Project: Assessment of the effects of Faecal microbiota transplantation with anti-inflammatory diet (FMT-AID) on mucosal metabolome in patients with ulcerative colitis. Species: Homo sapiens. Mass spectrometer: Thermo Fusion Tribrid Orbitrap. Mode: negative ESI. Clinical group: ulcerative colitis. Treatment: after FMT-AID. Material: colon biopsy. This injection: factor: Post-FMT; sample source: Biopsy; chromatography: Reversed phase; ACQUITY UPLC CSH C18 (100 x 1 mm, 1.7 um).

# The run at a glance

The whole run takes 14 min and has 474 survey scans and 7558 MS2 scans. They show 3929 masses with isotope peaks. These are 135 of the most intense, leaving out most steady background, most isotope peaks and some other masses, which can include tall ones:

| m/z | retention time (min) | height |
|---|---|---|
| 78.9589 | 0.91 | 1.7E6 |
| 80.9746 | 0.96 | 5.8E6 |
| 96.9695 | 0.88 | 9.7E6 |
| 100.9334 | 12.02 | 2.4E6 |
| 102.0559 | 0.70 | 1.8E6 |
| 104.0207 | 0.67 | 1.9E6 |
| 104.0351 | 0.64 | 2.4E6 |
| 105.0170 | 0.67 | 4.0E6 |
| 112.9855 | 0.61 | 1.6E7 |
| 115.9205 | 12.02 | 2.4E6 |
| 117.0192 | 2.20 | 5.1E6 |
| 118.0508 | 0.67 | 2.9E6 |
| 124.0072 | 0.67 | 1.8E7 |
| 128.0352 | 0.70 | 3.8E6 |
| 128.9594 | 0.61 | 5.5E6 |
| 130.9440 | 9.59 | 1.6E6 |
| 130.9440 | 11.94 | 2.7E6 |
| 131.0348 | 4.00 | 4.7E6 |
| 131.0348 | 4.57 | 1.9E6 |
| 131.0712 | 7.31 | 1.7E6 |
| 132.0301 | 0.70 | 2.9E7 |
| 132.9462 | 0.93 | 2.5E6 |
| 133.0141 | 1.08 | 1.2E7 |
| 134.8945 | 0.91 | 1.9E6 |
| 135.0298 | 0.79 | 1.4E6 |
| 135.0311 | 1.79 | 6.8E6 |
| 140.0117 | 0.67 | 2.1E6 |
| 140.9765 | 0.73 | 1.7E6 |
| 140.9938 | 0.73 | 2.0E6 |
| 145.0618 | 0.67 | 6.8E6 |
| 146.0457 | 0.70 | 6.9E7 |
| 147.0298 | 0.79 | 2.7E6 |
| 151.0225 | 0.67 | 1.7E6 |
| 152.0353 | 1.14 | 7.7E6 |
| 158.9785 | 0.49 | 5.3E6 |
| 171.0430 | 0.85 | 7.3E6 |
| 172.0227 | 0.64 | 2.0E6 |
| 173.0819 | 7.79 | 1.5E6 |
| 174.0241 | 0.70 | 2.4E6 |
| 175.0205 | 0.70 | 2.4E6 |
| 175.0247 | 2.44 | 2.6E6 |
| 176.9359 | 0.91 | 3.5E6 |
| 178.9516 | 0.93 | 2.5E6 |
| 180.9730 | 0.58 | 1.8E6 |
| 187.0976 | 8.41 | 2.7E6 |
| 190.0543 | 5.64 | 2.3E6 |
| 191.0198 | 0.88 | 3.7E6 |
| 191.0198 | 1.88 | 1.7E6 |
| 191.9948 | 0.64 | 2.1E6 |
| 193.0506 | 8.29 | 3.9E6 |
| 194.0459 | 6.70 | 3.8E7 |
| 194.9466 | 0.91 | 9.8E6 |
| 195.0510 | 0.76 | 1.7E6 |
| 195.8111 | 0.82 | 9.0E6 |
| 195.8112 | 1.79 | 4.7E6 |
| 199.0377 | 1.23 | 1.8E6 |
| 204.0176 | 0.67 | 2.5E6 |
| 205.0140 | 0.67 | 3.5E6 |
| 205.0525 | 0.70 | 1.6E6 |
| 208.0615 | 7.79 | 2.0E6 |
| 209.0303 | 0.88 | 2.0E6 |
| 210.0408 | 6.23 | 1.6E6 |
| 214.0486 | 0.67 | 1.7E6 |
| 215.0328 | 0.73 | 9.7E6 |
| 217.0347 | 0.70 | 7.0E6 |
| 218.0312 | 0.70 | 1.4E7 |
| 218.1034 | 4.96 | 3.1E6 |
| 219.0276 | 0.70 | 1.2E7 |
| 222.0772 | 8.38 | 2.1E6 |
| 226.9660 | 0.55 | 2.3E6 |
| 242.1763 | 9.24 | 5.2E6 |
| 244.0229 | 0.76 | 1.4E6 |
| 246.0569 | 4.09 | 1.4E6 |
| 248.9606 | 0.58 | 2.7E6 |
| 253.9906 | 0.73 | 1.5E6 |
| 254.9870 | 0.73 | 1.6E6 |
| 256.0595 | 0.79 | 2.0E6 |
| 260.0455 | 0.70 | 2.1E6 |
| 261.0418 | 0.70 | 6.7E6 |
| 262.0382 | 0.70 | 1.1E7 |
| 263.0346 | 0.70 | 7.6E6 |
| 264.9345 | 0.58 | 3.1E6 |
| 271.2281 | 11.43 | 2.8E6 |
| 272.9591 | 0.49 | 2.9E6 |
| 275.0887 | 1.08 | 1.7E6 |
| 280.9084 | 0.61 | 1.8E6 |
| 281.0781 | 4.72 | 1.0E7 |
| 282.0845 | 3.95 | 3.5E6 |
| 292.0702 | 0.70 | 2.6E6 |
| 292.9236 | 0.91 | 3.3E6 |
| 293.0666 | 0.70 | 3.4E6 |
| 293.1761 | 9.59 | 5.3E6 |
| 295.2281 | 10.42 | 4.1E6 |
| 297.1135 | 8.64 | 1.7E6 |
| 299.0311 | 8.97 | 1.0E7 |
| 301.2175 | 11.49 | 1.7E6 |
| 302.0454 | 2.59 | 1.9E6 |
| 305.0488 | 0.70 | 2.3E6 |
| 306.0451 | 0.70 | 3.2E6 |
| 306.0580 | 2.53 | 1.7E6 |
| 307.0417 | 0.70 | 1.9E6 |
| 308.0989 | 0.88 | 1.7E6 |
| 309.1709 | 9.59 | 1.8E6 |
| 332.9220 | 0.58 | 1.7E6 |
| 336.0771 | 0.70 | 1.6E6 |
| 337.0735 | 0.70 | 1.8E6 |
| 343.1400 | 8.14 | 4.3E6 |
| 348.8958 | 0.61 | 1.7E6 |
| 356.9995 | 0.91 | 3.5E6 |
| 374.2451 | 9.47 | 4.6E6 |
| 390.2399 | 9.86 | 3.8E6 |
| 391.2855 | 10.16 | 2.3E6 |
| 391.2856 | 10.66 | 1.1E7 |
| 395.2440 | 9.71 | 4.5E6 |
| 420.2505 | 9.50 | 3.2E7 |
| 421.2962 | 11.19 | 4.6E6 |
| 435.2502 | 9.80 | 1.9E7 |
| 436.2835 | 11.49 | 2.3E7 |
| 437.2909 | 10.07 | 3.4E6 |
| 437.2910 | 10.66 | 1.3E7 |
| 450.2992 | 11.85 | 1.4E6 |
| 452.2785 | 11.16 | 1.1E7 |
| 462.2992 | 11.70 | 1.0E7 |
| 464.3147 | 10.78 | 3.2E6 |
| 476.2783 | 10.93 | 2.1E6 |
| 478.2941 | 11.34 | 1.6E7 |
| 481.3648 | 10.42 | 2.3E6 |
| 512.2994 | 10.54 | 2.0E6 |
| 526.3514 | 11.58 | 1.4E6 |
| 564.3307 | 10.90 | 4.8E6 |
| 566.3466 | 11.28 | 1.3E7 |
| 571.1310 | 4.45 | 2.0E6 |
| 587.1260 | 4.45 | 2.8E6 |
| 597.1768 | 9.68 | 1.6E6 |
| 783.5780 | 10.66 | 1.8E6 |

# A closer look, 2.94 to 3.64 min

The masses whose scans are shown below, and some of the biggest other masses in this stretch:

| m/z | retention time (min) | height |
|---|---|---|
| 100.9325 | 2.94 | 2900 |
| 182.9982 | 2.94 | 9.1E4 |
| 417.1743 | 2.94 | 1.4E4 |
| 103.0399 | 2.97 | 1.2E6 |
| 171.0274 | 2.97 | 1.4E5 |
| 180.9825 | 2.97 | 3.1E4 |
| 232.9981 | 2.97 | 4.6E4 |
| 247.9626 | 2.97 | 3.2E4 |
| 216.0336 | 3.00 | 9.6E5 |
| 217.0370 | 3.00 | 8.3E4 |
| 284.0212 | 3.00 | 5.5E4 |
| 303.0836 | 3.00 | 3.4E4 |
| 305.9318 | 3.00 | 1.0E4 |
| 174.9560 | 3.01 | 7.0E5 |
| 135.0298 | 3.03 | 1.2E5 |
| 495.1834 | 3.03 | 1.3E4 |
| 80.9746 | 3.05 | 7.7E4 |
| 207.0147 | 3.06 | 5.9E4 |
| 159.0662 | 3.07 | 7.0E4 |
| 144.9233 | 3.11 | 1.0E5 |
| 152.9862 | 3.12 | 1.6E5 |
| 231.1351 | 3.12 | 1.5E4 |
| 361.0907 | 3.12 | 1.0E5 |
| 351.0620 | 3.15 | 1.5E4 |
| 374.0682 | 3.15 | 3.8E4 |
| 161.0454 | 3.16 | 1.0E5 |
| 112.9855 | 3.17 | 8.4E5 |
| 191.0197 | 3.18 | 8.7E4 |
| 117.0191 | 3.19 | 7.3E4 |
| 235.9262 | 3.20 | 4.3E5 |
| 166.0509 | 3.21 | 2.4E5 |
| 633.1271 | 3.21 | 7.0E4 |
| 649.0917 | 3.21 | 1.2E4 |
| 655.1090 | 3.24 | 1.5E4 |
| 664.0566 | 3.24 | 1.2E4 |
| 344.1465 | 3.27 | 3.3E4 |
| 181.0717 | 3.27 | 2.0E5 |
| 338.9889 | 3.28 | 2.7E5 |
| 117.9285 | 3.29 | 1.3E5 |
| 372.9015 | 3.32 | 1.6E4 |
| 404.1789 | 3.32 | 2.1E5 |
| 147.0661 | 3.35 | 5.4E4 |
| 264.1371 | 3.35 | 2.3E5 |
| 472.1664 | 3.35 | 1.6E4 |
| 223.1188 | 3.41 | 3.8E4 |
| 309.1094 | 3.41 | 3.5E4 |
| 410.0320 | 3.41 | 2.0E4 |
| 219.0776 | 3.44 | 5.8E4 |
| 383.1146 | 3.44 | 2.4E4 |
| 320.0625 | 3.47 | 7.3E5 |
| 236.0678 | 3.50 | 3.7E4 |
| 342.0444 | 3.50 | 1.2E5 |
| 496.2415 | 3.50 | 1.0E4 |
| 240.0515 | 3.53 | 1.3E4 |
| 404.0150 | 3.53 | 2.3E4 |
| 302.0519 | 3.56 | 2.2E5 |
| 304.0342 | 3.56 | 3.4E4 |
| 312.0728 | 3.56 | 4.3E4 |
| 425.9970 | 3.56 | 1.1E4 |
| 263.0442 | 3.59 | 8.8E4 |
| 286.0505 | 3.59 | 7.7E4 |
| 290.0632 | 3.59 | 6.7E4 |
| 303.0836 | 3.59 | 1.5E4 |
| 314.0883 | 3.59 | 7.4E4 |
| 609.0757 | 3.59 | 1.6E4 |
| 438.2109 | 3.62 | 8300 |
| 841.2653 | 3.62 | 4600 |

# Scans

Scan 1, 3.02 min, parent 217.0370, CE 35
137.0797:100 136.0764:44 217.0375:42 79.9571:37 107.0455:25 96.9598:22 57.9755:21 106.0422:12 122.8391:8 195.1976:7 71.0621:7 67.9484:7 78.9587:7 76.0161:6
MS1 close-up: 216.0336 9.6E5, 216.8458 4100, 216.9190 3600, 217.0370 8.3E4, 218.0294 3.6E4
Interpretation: Neutral losses: SO3 to 137.0797. Ion formula C8H10NO4S-; adduct and structure open. Class: Organic sulfuric acids and derivatives. The selected precursor is its M+1 isotope peak.

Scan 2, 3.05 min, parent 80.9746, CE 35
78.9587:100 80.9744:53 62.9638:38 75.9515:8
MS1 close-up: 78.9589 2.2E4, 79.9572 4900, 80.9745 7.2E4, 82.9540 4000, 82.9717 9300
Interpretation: Neutral losses: H2O to 62.9638. Ion formula probably H2O3P-. May be an in-source fragment.

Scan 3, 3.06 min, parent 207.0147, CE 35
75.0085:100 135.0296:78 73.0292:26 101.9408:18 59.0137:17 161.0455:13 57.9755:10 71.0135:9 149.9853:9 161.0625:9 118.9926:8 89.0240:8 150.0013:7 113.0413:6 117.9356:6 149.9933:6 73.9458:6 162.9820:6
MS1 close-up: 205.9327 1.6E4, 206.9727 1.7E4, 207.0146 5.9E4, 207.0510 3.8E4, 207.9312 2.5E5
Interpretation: Likely formula C6H8O8 ([M-H]-, ion C6H7O8-). This spectrum alone may not be enough to confirm it. The spectrum may be mixed.
Candidates for C6H8O8 [M-H]-, with the chance of each:
- 3,4-dihydroxy-2-oxalooxybutanoic acid, O=C(O)C(=O)OC(C(=O)O)C(O)CO: 26%
- 2,3-dihydroxy-4-oxalooxybutanoic acid, O=C(O)C(=O)OCC(O)C(O)C(=O)O (in silico): 5%
- other: 69%

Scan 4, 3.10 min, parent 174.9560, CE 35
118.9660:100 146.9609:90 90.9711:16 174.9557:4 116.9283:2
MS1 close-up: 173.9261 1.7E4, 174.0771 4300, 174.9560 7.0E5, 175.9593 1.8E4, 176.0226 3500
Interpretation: Likely calcium adduct ion: CaC3H3O6-.

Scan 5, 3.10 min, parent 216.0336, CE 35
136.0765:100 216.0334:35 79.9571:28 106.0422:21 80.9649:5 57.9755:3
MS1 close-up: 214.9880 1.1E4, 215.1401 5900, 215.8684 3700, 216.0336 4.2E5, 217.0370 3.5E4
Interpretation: Neutral losses: SO3 to 136.0765. Fragment formulas: 136.0765 C8H10NO-, 80.9649 HO3S-. Likely Tyramine O-sulfate, NCCc1ccc(OS(=O)(=O)O)cc1 (C8H11NO4S, [M-H]-). Class: Organic sulfuric acids and derivatives.
Candidates for C8H11NO4S [M-H]-, with the chance of each:
- Tyramine O-sulfate, NCCc1ccc(OS(=O)(=O)O)cc1: 73%
- m-tyramine sulfate, NCCc1cccc(OS(=O)(=O)O)c1: 4%
- other: 23%

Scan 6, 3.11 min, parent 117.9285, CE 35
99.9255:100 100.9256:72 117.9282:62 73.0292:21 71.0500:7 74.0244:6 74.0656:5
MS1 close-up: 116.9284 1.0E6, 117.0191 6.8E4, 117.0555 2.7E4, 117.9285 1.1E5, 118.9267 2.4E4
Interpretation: Likely inorganic or metal-containing ion.

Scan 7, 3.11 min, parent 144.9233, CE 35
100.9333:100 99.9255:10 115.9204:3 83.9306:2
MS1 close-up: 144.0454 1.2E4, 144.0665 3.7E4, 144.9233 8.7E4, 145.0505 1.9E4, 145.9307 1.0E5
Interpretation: Likely inorganic or metal-containing ion.

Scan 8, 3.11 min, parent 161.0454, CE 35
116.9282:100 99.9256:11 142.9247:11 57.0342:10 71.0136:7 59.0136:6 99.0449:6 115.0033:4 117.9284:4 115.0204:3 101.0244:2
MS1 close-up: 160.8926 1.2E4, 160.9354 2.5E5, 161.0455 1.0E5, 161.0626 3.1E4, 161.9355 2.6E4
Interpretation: Likely inorganic or metal-containing ion. The spectrum may be mixed.

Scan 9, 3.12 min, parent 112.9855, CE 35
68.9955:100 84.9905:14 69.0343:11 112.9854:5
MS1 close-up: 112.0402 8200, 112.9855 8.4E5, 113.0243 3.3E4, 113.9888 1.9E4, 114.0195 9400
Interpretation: Neutral losses: CO to 84.9905, CO2 to 68.9955. Assigned ions: 84.9905 CF3O-, 68.9955 CF3-. Likely Trifluoroacetic acid, O=C(O)C(F)(F)F (C2HF3O2, [M-H]-). Class: Carboxylic acids and derivatives.
Candidates for C2HF3O2 [M-H]-, with the chance of each:
- Trifluoroacetic acid, O=C(O)C(F)(F)F: 81%
- other: 19%

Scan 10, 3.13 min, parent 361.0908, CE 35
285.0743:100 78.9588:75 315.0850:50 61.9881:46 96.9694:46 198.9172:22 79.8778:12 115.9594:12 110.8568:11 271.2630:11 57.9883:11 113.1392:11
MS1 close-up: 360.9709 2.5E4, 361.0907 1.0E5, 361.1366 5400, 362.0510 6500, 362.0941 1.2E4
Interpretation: Neutral losses: CH2O2 to 315.0850. Fragments: 285.0743 C9H18O8P-, 78.9588 O3P-. Ion formula probably C11H22O11P-.

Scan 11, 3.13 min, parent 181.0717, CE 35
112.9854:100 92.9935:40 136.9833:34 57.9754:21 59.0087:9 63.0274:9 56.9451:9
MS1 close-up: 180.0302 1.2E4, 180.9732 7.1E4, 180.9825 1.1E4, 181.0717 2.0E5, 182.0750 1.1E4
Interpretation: Ion formula probably C6H13O6-. Much of the strong signal is not assigned to this ion.

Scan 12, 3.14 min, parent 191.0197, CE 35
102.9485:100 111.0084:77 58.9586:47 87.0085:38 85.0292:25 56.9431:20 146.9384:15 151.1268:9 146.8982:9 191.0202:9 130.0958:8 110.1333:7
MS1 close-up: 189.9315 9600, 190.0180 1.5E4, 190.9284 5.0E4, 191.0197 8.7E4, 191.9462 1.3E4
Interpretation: Ion formula C6H7O7-; adduct and structure open. A better scan would help confirm this. Much of the strong signal is not assigned to this ion.

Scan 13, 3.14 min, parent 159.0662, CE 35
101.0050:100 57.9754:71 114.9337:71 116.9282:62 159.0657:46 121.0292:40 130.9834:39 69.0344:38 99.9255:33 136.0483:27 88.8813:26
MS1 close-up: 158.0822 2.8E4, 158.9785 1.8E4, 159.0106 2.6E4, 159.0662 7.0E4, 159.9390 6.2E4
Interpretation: Ion formula probably C7H11O4-. A better scan would help confirm this. Much of the strong signal is not assigned to this ion. The spectrum may be mixed.

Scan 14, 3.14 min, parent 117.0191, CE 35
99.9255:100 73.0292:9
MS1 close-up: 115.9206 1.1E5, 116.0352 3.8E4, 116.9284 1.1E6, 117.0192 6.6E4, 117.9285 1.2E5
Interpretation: Ion formula C4H5O4-; adduct and structure open. Much of the strong signal is not assigned to this ion. The spectrum may be mixed.

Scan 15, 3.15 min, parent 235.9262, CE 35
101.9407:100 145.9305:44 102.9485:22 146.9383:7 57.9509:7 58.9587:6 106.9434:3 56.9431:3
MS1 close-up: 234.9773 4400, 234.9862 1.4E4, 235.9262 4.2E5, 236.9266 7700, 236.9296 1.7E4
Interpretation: Likely inorganic or metal-containing ion.

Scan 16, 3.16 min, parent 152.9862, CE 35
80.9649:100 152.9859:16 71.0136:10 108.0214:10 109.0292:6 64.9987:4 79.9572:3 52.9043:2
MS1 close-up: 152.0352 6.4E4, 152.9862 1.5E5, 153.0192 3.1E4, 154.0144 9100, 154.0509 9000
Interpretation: Fragment formulas: 80.9649 HO3S-, 71.0136 C3H3O2-. Tentatively 3-Sulfopropanoic acid, O=C(O)CCS(=O)(=O)O (C3H6O5S, [M-H]-). Class: Organic sulfonic acids and derivatives.
Candidates for C3H6O5S [M-H]-, with the chance of each:
- 3-Sulfopropanoic acid, O=C(O)CCS(=O)(=O)O: 56%
- 3-hydroxy-2-oxopropane-1-sulfonic acid, O=C(CO)CS(=O)(=O)O: 5%
- other: 39%

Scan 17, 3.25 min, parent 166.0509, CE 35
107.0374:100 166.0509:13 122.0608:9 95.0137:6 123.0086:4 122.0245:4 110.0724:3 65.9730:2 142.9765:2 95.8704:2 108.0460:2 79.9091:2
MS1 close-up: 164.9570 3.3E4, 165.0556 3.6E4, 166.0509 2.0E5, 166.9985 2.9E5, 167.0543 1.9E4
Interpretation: Ion formula C8H8NO3-; adduct and structure open. Class: Benzene and substituted derivatives.

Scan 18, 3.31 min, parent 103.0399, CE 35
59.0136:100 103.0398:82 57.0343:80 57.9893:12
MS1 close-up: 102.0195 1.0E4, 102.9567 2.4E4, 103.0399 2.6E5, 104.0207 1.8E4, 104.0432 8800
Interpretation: Ion formula C4H7O3-; adduct and structure open.

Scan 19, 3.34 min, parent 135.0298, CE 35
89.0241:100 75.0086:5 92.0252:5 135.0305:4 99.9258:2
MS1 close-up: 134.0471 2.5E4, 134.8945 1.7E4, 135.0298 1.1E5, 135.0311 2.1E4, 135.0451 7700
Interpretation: Assigned product ions: 89.0241 C3H5O3-, 75.0086 C2H3O3-. Ion formula C4H7O5-; adduct and structure open.

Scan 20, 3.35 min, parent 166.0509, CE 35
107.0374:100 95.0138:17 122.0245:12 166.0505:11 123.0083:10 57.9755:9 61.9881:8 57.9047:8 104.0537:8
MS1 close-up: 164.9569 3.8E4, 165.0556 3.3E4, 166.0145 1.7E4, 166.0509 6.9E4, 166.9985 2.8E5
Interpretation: Assigned product ions: 122.0245 C6H4NO2-, 95.0138 C5H3O2-. Ion formula C8H8NO3-; adduct and structure open. Class: Benzene and substituted derivatives.

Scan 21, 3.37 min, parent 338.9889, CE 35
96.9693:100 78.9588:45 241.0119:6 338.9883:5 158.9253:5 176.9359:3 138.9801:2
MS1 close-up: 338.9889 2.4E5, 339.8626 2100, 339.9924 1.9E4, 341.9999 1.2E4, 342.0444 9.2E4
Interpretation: Likely formula C6H14O12P2 ([M-H]-, ion C6H13O12P2-). Class: Organooxygen compounds.

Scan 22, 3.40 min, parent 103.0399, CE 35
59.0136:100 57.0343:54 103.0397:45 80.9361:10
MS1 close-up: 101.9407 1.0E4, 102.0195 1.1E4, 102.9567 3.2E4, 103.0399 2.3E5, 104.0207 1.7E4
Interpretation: Peaks explained: 59.0136 C2H3O2-, 57.0343 C3H5O-. Ion formula C4H7O3-; adduct and structure open.

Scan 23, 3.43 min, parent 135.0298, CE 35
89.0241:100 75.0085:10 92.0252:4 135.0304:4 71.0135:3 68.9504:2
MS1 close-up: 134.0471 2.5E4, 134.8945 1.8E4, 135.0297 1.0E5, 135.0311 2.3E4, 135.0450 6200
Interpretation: Assigned product ions: 89.0241 C3H5O3-, 75.0085 C2H3O3-. Ion formula C4H7O5-; adduct and structure open. May be an in-source fragment.

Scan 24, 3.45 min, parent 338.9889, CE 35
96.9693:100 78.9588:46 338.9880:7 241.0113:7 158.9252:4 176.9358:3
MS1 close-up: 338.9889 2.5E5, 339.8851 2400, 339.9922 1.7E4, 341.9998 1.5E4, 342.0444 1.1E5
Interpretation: Assigned ions: 241.0113 C6H10O8P-, 96.9693 H2O4P-, 78.9588 O3P-. Likely formula C6H14O12P2 ([M-H]-, ion C6H13O12P2-). Class: Organooxygen compounds.

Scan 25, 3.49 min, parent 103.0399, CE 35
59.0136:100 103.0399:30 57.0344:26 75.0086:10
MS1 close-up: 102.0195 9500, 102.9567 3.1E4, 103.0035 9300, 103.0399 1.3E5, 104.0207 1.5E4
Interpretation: Peaks explained: 75.0086 C2H3O3-, 59.0136 C2H3O2-, 57.0344 C3H5O-. Ion formula C4H7O3-; adduct and structure open.

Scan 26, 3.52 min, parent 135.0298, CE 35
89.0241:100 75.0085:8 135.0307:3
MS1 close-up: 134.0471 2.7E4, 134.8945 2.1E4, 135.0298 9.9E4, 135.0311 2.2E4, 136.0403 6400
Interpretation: Assigned ions: 89.0241 C3H5O3-, 75.0085 C2H3O3-. Ion formula C4H7O5-; adduct and structure open. May be an in-source fragment.

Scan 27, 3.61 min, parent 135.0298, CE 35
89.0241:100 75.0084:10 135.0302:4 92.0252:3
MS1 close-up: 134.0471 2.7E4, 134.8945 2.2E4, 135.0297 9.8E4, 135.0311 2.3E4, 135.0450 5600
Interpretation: Fragment formulas: 89.0241 C3H5O3-, 75.0084 C2H3O3-. Ion formula C4H7O5-; adduct and structure open. May be an in-source fragment.

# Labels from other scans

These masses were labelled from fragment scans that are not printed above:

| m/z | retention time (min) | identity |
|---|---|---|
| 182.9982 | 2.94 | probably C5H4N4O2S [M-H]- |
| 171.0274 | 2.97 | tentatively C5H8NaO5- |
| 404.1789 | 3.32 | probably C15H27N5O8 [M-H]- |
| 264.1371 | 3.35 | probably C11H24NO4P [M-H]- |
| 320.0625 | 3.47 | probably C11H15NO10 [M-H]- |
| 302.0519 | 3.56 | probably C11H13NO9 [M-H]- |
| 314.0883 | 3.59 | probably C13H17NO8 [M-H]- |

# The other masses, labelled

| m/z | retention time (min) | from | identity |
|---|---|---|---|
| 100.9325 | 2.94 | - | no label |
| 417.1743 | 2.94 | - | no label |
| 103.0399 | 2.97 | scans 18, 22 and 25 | C4H7O3- |
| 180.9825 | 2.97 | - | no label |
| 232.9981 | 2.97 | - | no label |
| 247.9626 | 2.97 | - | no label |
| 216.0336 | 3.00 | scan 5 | likely Tyramine O-sulfate, C8H11NO4S [M-H]- |
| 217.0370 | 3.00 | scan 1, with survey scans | probably an isotope peak of 216.0336 |
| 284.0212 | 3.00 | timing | probably [M-H+HCOONa]- of the molecule that gives 216.0336 (likely Tyramine O-sulfate) |
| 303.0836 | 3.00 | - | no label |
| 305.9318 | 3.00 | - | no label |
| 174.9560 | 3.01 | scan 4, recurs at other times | probably a calcium adduct ion (perhaps background, or a peak's tail) |
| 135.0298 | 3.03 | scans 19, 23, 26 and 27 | C4H7O5- |
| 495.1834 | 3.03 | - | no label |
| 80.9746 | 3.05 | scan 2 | tentatively H2O3P- |
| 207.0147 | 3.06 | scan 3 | probably C6H8O8 [M-H]- (the spectrum may be mixed) |
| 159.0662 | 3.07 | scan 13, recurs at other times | tentatively C7H11O4- (the spectrum may be mixed) (perhaps background, or a peak's tail) |
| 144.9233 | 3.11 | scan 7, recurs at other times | probably an inorganic or metal-containing ion (perhaps background, or a peak's tail) |
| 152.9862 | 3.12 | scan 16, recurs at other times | tentatively 3-Sulfopropanoic acid, C3H6O5S [M-H]- (perhaps background, or a peak's tail) |
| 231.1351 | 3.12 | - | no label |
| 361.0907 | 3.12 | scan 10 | tentatively C11H22O11P- |
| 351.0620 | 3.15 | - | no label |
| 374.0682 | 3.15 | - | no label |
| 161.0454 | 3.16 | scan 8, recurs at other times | probably an inorganic or metal-containing ion (perhaps background, or a peak's tail) |
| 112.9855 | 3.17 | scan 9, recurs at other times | likely Trifluoroacetic acid, C2HF3O2 [M-H]-, usually a lab contaminant (perhaps background, or a peak's tail) |
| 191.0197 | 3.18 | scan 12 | probably C6H7O7- (the spectrum may be mixed) |
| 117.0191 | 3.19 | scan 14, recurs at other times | probably C4H5O4- (the spectrum may be mixed) (perhaps background, or a peak's tail) |
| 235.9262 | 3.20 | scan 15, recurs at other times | probably an inorganic or metal-containing ion (perhaps background, or a peak's tail) |
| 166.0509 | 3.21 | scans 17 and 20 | C8H8NO3- |
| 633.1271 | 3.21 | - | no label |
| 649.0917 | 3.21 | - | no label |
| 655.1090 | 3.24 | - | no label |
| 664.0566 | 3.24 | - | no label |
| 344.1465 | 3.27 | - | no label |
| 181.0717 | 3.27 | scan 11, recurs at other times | tentatively C6H13O6- (the spectrum may be mixed) (perhaps background, or a peak's tail) |
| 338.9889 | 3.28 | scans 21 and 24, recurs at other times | probably C6H14O12P2 [M-H]- (perhaps background, or a peak's tail) |
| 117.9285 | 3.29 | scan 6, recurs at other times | probably an inorganic or metal-containing ion (perhaps background, or a peak's tail) |
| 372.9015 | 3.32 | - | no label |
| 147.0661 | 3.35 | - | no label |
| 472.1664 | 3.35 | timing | probably [M-H+HCOONa]- of the molecule that gives 404.1789 (C15H27N5O8) |
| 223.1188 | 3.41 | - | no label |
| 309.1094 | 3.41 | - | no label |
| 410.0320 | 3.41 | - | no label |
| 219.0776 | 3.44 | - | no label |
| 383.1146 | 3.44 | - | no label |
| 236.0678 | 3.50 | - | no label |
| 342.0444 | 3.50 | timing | probably [M+Na-2H]- of the molecule that gives 320.0625 (C11H15NO10) |
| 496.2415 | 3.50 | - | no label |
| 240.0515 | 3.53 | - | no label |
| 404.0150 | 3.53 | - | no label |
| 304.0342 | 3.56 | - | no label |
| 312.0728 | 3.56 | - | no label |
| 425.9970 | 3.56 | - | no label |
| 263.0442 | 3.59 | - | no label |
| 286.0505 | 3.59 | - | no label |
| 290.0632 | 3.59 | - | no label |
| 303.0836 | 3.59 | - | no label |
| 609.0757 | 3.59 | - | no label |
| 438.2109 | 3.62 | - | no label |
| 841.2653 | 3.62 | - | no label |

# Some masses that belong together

- At 3.00 min, 2 masses probably come from one molecule, likely Tyramine O-sulfate (C8H11NO4S): 216.0336 [M-H]- and 284.0212 [M-H+HCOONa]-.
- At 3.32 min, 2 masses probably come from one molecule, C15H27N5O8: 404.1789 [M-H]- and 472.1664 [M-H+HCOONa]-.
- At 3.47 min, 2 masses probably come from one molecule, C11H15NO10: 320.0625 [M-H]- and 342.0444 [M+Na-2H]-.